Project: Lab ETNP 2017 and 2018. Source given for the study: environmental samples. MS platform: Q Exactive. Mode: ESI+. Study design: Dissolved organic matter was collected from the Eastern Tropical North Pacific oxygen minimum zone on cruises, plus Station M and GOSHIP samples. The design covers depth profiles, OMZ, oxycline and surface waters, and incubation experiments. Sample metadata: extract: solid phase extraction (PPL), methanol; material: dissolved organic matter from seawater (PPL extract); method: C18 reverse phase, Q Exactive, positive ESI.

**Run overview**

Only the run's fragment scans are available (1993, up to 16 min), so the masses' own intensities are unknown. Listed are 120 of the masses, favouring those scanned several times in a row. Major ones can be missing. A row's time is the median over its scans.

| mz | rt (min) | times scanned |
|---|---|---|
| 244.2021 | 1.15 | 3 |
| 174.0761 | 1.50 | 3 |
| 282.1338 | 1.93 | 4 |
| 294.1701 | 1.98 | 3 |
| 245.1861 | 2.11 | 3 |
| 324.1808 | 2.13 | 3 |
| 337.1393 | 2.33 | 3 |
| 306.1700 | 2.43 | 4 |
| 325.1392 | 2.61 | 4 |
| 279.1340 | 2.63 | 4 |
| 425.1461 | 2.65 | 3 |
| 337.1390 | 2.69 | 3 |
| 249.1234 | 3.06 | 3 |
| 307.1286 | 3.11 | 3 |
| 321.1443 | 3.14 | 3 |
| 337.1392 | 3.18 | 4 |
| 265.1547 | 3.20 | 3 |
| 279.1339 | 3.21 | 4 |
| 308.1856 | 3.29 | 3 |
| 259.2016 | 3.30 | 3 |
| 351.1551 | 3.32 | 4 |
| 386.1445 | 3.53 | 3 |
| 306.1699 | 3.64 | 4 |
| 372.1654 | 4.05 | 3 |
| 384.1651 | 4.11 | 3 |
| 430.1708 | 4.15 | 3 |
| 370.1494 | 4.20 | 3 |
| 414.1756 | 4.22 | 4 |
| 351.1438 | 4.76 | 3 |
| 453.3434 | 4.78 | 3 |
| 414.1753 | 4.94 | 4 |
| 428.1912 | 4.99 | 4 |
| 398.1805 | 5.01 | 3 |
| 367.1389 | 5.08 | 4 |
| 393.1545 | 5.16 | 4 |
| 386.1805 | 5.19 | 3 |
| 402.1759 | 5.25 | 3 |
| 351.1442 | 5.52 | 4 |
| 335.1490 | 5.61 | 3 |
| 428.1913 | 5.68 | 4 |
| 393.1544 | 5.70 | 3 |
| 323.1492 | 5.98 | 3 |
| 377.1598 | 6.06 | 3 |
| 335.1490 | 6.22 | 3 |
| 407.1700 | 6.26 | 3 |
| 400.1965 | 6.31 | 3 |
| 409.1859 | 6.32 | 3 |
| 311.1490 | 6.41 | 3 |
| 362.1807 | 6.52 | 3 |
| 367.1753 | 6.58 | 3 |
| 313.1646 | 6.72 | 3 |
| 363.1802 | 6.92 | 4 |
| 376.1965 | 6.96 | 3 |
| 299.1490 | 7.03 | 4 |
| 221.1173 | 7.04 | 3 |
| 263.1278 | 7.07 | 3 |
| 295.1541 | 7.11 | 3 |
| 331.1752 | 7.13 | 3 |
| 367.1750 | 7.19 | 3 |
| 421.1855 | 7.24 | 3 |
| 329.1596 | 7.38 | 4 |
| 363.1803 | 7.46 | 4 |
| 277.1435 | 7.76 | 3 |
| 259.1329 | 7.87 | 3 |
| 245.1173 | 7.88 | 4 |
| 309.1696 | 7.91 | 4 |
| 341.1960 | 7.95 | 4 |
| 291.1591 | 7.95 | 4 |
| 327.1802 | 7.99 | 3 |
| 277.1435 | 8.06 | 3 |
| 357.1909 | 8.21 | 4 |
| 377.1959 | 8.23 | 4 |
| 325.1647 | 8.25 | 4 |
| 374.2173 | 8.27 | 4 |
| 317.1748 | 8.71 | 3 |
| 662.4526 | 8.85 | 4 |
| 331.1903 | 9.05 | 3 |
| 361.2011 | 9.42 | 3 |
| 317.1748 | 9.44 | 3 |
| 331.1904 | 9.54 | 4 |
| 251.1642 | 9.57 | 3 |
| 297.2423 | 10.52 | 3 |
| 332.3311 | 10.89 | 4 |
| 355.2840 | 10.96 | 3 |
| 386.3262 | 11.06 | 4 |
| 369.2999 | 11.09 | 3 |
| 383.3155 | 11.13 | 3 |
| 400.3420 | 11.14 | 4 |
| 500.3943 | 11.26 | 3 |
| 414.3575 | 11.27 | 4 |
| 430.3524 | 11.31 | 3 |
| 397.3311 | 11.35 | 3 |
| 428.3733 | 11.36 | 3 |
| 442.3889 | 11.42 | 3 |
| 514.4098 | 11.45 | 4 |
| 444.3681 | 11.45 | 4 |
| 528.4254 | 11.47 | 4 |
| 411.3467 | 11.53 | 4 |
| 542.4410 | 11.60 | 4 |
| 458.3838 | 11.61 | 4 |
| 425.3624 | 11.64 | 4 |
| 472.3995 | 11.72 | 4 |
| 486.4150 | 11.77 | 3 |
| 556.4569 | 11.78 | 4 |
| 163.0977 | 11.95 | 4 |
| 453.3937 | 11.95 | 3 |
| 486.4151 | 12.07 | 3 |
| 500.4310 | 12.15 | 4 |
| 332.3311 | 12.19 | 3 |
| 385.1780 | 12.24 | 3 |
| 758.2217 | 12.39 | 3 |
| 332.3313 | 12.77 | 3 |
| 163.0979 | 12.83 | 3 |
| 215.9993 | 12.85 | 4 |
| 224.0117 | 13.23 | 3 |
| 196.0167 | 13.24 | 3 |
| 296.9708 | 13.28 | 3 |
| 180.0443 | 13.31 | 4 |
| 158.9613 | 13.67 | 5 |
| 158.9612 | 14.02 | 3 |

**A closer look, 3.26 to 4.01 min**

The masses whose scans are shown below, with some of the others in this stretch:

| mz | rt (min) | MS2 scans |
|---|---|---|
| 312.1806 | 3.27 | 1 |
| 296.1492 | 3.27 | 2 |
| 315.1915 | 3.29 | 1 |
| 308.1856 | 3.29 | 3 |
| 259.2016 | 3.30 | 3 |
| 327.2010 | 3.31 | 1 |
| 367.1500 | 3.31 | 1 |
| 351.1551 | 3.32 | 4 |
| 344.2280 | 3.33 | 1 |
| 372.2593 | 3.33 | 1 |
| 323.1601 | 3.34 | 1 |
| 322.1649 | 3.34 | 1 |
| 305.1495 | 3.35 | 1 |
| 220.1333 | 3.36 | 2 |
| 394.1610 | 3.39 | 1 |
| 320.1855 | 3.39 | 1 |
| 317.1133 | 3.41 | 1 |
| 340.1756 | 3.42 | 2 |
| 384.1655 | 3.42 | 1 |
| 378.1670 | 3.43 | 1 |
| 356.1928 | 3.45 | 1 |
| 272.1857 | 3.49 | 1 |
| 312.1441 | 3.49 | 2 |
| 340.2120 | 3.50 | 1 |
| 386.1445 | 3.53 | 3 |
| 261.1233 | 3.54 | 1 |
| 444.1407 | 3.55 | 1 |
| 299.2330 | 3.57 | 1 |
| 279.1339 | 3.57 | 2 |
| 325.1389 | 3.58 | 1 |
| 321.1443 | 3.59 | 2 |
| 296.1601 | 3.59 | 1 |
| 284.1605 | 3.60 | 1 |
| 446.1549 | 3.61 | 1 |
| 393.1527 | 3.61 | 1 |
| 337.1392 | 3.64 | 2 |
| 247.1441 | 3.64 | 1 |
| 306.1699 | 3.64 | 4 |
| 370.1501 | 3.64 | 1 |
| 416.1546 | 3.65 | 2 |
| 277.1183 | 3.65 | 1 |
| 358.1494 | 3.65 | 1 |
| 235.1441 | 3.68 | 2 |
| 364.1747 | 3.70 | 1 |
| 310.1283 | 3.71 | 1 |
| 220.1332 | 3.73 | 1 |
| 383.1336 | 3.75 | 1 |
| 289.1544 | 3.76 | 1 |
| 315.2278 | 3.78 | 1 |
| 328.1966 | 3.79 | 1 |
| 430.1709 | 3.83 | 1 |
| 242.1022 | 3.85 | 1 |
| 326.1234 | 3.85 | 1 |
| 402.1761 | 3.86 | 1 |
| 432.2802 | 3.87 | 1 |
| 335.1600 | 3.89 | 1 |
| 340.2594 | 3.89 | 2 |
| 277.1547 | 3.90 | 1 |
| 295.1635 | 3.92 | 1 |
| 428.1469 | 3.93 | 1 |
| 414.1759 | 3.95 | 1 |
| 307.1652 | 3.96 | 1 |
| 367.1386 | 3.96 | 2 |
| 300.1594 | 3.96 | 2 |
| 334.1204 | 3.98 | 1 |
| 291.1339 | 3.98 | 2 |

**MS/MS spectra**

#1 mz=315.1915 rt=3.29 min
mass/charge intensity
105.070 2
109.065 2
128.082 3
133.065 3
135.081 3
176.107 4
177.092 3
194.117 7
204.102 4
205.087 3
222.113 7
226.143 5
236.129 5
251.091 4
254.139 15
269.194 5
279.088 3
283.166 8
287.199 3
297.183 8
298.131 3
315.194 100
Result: Precursor loses CH4O to 283.166. Low-mass fragments fit 135.081 C9H11O+, 128.082 C5H10N3O+, 109.065 C7H9O+, 105.070 C8H9+. No confident formula. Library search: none.

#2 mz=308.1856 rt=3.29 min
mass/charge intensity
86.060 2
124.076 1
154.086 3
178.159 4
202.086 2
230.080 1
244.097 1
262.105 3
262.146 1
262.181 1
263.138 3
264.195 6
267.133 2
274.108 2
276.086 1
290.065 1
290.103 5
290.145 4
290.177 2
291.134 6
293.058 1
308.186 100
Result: Ion formula C17H26NO4+; adduct and structure open. This scan alone may not settle the call.

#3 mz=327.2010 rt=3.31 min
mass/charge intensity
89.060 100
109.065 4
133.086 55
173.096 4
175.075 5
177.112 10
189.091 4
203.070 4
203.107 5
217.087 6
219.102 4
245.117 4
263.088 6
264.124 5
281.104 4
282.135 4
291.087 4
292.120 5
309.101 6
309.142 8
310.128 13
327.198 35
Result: Tentatively heptaethylene glycol, OCCOCCOCCOCCOCCOCCOCCO or a related isomer (C14H30O8, [M+H]+).
Ranked candidates for C14H30O8 [M+H]+:
heptaethylene glycol, OCCOCCOCCOCCOCCOCCOCCO, p=0.14
something else, p=0.86
Peak assignments:
89.060 C4H9O2+
109.065 C7H9O+
133.086 C6H13O3+ loss of C8H18O5
173.096 C12H13O+
175.075 C11H11O2+
177.112 C8H17O4+ loss of C6H14O4
327.198 precursor

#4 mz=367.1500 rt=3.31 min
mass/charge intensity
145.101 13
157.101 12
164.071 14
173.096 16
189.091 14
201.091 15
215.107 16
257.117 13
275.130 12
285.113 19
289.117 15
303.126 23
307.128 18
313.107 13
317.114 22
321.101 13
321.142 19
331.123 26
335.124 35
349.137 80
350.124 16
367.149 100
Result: C17H23N2O7+; most likely C17H22N2O7 as [M+H]+. No structure assigned. This scan alone may not settle the call.
Ranked candidates for C17H22N2O7 [M+H]+:
Tryptophan 2-C-mannoside, NC(Cc1c(C2OC(CO)C(O)C(O)C2O)[nH]c2ccccc12)C(=O)O, p=0.10
something else, p=0.90
Peak assignments:
145.101 C11H13+
157.101 C12H13+
164.071 C9H10NO2+
173.096 C12H13O+ loss of C5H10N2O6
189.091 C12H13O2+ loss of C5H10N2O5
201.091 C13H13O2+ loss of C4H10N2O5
215.107 C14H15O2+ loss of C3H8N2O5
257.117 C16H17O3+ loss of CH6N2O4
289.117 C12H19NO7+•
317.114 C16H17N2O5+
335.124 C16H19N2O6+ loss of CH4O
350.124 C17H20NO7+ loss of NH3
367.149 precursor

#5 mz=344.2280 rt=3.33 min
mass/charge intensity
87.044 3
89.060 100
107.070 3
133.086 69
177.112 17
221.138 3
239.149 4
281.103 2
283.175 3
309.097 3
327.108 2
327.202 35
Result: Appears at about the same time as scan 3, and the two masses fit one molecule, C14H30O8, as [M+H]+ there and [M+NH4]+ here. [M+NH4]+ of C14H30O8: heptaethylene glycol, OCCOCCOCCOCCOCCOCCOCCO. Class: Organooxygen compounds.
Ranked candidates for C14H30O8 [M+NH4]+:
heptaethylene glycol, OCCOCCOCCOCCOCCOCCOCCO, p=0.96
something else, p=0.04
Peak assignments:
89.060 C4H9O2+ (*CCOCCO)
133.086 C6H13O3+ (*CCOCCOCCO)
177.112 C8H17O4+ (*CCOCCOCCOCCO)
327.202 C14H31O8+ loss of NH3

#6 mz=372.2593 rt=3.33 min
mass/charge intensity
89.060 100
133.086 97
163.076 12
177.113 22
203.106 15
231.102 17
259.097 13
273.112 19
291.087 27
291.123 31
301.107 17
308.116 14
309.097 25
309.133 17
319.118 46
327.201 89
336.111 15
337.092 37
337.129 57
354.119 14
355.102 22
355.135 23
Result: Ion formula probably C16H38NO8+. This scan alone may not settle the call.

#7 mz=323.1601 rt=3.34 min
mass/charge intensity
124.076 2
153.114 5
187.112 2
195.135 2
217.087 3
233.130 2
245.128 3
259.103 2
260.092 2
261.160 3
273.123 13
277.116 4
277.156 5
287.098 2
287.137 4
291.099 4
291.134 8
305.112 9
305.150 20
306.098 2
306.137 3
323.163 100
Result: Precursor loses H2O to 305.150, CH4O to 291.134. Low-mass fragments fit 153.114 C7H13N4+, 124.076 C7H10NO+. No confident formula. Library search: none.

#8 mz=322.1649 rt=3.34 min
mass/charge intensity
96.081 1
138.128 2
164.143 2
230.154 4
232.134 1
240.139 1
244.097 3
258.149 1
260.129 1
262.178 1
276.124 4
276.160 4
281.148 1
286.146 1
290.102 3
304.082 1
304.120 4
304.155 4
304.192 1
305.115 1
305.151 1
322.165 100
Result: C17H24NO5+; most likely C17H23NO5 as [M+H]+. No structure assigned.
Peak assignments:
96.081 C6H10N+
138.128 C9H16N+ loss of C8H8O5
164.143 C11H18N+ loss of C6H6O5
230.154 C15H20NO+ loss of C2H4O4
232.134 C14H18NO2+ loss of C3H6O3
240.139 C16H18NO+
244.097 C14H14NO3+
258.149 C16H20NO2+ loss of CH2O2 + H2O
260.129 C15H18NO3+ loss of C2H6O2
276.124 C15H18NO4+ loss of C2H6O
276.160 C16H22NO3+ loss of CH2O2
304.155 C17H22NO4+ loss of H2O
322.165 precursor

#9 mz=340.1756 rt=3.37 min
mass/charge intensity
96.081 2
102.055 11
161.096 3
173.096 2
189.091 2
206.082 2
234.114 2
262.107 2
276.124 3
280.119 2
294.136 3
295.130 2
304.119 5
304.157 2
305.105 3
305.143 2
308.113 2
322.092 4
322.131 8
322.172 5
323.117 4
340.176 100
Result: Ion formula C17H26NO6+; adduct and structure open. Another ion of the same compound would help confirm this.

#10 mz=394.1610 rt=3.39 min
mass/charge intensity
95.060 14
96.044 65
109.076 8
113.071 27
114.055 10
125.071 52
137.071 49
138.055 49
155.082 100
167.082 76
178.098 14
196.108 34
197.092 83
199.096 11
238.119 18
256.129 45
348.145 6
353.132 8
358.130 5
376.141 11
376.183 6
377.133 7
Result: Ion formula probably C18H24N3O7+.
Peak assignments:
95.060 C5H7N2+
96.044 C5H6NO+
109.076 C6H9N2+
113.071 C5H9N2O+
114.055 C5H8NO2+
125.071 C6H9N2O+
137.071 C7H9N2O+
138.055 C7H8NO2+
155.082 C7H11N2O2+
167.082 C8H11N2O2+
178.098 C9H12N3O+
196.108 C9H14N3O2+ loss of C9H10O5
197.092 C9H13N2O3+ loss of C9H11NO4
238.119 C11H16N3O3+ loss of C7H8O4
256.129 C11H18N3O4+ loss of C7H6O3

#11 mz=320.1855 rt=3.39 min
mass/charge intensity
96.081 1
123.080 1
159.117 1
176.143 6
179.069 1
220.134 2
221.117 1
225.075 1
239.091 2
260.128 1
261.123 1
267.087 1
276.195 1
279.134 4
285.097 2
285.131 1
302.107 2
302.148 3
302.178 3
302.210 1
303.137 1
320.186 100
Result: Ion formula probably C18H26NO4+.
Peak assignments:
96.081 C6H10N+
123.080 C8H11O+ loss of C10H15NO3
159.117 C12H15+ loss of C6H11NO4
176.143 C12H18N+ loss of C6H8O4
179.069 C10H11O3+ loss of C8H15NO
220.134 C13H18NO2+ loss of C5H8O2
221.117 C13H17O3+ loss of C5H9NO
260.128 C15H18NO3+ loss of C3H8O
276.195 C17H26NO2+ loss of CO2
320.186 precursor

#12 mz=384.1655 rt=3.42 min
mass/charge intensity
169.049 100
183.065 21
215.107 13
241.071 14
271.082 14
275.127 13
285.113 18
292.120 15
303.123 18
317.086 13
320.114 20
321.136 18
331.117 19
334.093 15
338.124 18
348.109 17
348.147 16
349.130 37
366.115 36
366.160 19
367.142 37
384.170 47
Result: Ion formula C18H26NO8+; adduct and structure open.

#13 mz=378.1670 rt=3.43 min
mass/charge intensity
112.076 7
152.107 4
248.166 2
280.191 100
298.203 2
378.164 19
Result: Precursor loses H3PO4 to 280.191. Low-mass fragments fit 112.076 C6H10NO+. No confident formula. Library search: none.

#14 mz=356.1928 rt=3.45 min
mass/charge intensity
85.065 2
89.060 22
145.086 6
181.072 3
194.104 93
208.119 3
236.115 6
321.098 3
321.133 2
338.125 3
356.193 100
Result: Low-mass fragments fit 145.086 C7H13O3+, 89.060 C4H9O2+. No confident formula. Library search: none.

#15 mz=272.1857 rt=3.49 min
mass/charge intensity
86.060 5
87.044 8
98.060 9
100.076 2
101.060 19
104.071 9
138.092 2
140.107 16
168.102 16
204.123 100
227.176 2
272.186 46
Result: Ion formula probably C14H26NO4+.
Peak assignments:
86.060 C4H8NO+ loss of C10H18O3
87.044 C4H7O2+ loss of C10H19NO2
98.060 C5H8NO+ loss of C9H18O3
101.060 C5H9O2+ loss of C9H17NO2
104.071 C4H10NO2+ loss of C10H16O2
140.107 C8H14NO+ loss of C6H12O3
168.102 C9H14NO2+ loss of C5H12O2
204.123 C9H18NO4+ loss of C5H8
272.186 precursor

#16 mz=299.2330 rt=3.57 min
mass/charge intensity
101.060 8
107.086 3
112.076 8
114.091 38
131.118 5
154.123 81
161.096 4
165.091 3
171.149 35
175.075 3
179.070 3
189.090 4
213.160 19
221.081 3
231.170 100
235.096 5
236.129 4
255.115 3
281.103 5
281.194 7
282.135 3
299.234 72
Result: C16H31N2O3+; most likely C16H30N2O3 as [M+H]+. No structure assigned.
Peak assignments:
101.060 C5H9O2+ loss of C11H22N2O
112.076 C6H10NO+ loss of C10H21NO2
114.091 C6H12NO+ loss of C10H19NO2
131.118 C6H15N2O+ loss of C10H16O2
154.123 C9H16NO+ loss of C7H15NO2
171.149 C9H19N2O+ loss of C7H12O2
213.160 C11H21N2O2+ loss of C5H10O
231.170 C11H23N2O3+ loss of C5H8
299.234 precursor

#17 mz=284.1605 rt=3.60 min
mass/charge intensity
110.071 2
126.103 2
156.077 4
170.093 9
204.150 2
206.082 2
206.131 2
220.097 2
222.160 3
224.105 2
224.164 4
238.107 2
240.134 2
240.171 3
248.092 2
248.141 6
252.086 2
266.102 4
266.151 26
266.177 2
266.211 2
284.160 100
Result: Ion formula probably C13H22N3O4+.
Peak assignments:
110.071 C5H8N3+ loss of C8H14O4
126.103 C6H12N3+ loss of C7H10O4
156.077 C6H10N3O2+ loss of C7H12O2
170.093 C7H12N3O2+ loss of C6H10O2
204.150 C12H18N3+ loss of CH4O4
206.082 C11H12NO3+
220.097 C12H14NO3+
222.160 C12H20N3O+ loss of CH2O3
238.107 C12H16NO4+ loss of CH6N2
240.134 C11H18N3O3+ loss of C2H4O
240.171 C12H22N3O2+ loss of CO2
266.151 C13H20N3O3+ loss of H2O
284.160 precursor

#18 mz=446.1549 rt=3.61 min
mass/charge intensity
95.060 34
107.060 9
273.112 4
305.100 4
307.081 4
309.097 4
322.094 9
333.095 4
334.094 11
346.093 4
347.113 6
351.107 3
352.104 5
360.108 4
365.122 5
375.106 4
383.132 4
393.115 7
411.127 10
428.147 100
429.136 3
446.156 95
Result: Low-mass fragments fit 107.060 C6H7N2+, 95.060 C5H7N2+. Candidate ion formulas, none certain: C21H24N3O8+ 0.38. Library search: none.

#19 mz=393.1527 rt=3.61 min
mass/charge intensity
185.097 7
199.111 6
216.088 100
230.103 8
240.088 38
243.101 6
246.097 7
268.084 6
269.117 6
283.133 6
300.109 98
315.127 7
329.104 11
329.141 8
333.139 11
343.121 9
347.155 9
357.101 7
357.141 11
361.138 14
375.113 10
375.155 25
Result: Ion formula probably C20H25O8+. This scan alone may not settle the call.

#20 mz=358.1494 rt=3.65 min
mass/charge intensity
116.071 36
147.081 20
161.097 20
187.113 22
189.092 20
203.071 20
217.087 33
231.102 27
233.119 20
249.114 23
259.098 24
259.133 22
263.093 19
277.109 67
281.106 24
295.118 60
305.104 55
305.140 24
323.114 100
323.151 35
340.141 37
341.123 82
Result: Ion formula C16H24NO8+; adduct and structure open. This scan alone may not settle the call.

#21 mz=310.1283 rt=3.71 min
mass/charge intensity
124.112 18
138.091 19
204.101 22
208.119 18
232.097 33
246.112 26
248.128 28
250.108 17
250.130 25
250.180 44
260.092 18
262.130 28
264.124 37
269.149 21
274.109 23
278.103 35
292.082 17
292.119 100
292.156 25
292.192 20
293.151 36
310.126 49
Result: C15H20NO6+; most likely C15H19NO6 as [M+H]+. No structure assigned.
Peak assignments:
124.112 C8H14N+ loss of C7H6O6
138.091 C8H12NO+ loss of C7H8O5
204.101 C12H14NO2+ loss of C3H6O4
232.097 C13H14NO3+ loss of C2H6O3
246.112 C14H16NO3+ loss of CH2O2 + H2O
248.128 C14H18NO3+ loss of CH2O3
250.108 C13H16NO4+ loss of C2H4O2
260.092 C14H14NO4+
264.124 C14H18NO4+ loss of CH2O2
278.103 C14H16NO5+ loss of CH4O
292.119 C15H18NO5+ loss of H2O
310.126 precursor

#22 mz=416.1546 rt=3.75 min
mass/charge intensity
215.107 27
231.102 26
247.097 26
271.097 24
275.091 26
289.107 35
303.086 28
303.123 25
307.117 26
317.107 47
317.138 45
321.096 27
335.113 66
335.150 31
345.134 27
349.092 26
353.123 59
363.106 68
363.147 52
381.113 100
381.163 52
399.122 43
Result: C18H26NO10+; most likely C18H22O10 as [M+NH4]+. No structure assigned.
Peak assignments:
215.107 C14H15O2+
231.102 C14H15O3+ loss of C4H11NO7
247.097 C14H15O4+ loss of C4H11NO6
271.097 C16H15O4+
275.091 C15H15O5+
289.107 C16H17O5+
303.086 C16H15O6+
303.123 C17H19O5+
307.117 C16H19O6+ loss of C2H7NO4
321.096 C16H17O7+
335.113 C17H19O7+
349.092 C17H17O8+
353.123 C17H21O8+ loss of CH5NO2

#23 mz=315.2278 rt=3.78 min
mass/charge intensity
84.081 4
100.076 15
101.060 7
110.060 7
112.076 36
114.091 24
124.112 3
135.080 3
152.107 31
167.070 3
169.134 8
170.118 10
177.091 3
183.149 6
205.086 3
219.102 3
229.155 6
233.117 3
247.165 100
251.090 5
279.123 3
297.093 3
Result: Precursor loses C5H8 to 247.165. Candidate ion formulas, none certain: C16H31N2O4+ 0.59. If right, neutral C16H30N2O4, [M+H]+. If C16H31N2O4+: fragment formulas: 247.165 C11H23N2O4+, 229.155 C11H21N2O3+, 183.149 C10H19N2O+, 170.118 C9H16NO2+, 169.134 C9H17N2O+, 152.107 C9H14NO+, 114.091 C6H12NO+, 112.076 C6H10NO+, 110.060 C6H8NO+, 101.060 C5H9O2+, 100.076 C5H10NO+. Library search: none.

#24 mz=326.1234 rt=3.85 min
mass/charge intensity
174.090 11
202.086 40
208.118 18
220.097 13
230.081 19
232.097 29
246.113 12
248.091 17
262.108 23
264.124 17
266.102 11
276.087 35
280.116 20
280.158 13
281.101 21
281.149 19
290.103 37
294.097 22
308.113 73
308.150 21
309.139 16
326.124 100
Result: C15H20NO7+; most likely C15H19NO7 as [M+H]+. No structure assigned.
Peak assignments:
202.086 C12H12NO2+ loss of C3H8O5
220.097 C12H14NO3+ loss of C3H6O4
230.081 C13H12NO3+
232.097 C13H14NO3+ loss of C2H6O4
246.113 C14H16NO3+ loss of CH4O4
262.108 C14H16NO4+ loss of CH2O2 + H2O
266.102 C13H16NO5+ loss of C2H4O2
276.087 C14H14NO5+
290.103 C15H16NO5+ loss of 2 H2O
294.097 C14H16NO6+ loss of CH4O
308.113 C15H18NO6+ loss of H2O
326.124 precursor

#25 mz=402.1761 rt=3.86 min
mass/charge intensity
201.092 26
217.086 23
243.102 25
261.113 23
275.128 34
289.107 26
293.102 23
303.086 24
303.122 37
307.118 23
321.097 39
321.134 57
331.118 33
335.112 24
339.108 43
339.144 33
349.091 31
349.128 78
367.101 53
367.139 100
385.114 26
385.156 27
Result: Precursor loses H2O + NH3 to 367.139. Candidate ion formulas, none certain: C18H28NO9+ 0.27. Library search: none.

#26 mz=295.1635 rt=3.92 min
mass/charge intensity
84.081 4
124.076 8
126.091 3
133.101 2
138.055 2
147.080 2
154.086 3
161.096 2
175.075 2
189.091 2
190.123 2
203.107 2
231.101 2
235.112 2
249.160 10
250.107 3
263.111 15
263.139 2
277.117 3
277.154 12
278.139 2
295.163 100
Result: Precursor loses H2O to 277.154, CH4O to 263.139. Low-mass fragments fit 161.096 C11H13O+, 154.086 C8H12NO2+, 138.055 C7H8NO2+, 133.101 C10H13+, 126.091 C7H12NO+, 124.076 C7H10NO+, 84.081 C5H10N+. No confident formula. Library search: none.

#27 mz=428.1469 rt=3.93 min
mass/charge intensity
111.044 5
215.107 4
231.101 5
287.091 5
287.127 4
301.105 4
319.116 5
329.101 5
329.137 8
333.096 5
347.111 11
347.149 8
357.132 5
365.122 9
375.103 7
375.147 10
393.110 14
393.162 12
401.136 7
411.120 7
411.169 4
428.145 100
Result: Precursor loses NH3 to 411.120, HCN to 401.136, H2O + NH3 to 393.110. Low-mass fragments fit 111.044 C6H7O2+. No confident formula. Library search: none.

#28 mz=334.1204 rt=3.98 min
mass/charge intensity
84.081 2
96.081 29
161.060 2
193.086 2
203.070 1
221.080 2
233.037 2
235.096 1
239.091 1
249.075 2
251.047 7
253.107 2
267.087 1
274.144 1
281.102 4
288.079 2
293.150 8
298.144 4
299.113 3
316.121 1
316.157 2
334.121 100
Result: Likely calcium adduct ion: CaC15H22N2O4+.

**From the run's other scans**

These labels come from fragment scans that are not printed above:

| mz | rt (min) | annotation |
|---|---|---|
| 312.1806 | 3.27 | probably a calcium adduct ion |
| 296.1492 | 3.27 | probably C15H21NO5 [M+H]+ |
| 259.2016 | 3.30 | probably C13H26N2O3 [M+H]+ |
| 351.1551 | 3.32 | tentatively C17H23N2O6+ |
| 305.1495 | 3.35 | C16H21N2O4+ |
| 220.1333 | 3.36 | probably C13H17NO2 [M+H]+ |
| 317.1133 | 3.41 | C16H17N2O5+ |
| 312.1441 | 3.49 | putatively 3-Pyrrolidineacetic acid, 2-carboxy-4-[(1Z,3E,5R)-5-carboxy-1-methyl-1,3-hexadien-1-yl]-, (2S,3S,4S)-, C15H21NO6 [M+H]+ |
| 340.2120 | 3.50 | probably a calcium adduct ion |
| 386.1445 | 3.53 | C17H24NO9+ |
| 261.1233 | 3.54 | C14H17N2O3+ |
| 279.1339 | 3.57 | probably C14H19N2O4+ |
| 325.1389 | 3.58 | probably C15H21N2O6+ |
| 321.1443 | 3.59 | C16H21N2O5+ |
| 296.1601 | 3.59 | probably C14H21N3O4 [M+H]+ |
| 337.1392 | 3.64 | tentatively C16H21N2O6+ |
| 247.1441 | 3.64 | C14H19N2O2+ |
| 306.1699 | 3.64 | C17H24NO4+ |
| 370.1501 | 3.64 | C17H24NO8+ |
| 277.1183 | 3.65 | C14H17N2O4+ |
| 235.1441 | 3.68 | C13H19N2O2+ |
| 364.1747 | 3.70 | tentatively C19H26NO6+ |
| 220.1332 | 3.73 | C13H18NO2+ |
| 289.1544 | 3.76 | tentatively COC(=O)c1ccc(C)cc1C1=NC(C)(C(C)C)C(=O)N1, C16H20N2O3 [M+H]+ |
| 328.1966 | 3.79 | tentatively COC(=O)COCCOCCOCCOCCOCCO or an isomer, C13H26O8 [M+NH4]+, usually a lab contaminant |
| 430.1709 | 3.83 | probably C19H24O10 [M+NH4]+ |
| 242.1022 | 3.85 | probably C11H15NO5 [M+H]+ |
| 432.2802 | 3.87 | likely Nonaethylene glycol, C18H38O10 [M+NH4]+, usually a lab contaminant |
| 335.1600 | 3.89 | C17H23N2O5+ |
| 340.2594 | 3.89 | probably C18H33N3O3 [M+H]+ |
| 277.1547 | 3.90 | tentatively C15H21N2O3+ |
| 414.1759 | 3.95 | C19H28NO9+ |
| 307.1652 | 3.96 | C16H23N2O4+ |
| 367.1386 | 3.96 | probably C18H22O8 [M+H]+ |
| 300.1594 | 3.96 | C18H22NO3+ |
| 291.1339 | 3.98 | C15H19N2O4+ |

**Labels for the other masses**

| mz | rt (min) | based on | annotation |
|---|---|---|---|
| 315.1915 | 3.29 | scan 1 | unlabelled |
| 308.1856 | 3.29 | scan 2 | probably C17H26NO4+ |
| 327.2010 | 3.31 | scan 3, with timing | probably [M+H]+ of the molecule that gives 344.2280 (heptaethylene glycol), usually a lab contaminant |
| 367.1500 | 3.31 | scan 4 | probably C17H22N2O7 [M+H]+ |
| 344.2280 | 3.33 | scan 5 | heptaethylene glycol, C14H30O8 [M+NH4]+, usually a lab contaminant |
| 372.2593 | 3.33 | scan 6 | tentatively C16H38NO8+ |
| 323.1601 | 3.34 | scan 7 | unlabelled |
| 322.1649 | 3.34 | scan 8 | probably C17H23NO5 [M+H]+ |
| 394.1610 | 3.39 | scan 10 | tentatively C18H24N3O7+ |
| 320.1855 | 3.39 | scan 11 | tentatively C18H26NO4+ |
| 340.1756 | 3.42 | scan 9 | probably C17H26NO6+ |
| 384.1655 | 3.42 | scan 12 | probably C18H26NO8+ |
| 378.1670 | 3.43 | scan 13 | unlabelled |
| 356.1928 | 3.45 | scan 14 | unlabelled |
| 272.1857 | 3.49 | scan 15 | tentatively C14H26NO4+ |
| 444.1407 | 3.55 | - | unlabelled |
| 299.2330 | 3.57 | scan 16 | probably C16H30N2O3 [M+H]+ |
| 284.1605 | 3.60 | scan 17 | tentatively C13H22N3O4+ |
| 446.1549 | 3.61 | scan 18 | unlabelled |
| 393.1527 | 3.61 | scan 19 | tentatively C20H25O8+ |
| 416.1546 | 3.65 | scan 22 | probably C18H22O10 [M+NH4]+ |
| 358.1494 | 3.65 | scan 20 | probably C16H24NO8+ |
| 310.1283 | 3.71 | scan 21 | probably C15H19NO6 [M+H]+ |
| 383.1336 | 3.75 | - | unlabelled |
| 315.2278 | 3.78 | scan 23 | unlabelled |
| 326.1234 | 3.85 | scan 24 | probably C15H19NO7 [M+H]+ |
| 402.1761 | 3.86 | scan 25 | unlabelled |
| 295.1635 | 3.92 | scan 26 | unlabelled |
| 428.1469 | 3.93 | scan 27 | unlabelled |
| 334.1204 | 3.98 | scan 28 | probably a calcium adduct ion |

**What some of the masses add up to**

- At 3.33 min, 2 masses probably come from one molecule, heptaethylene glycol (C14H30O8), usually a lab contaminant: 344.2280 [M+NH4]+ and 327.2010 [M+H]+.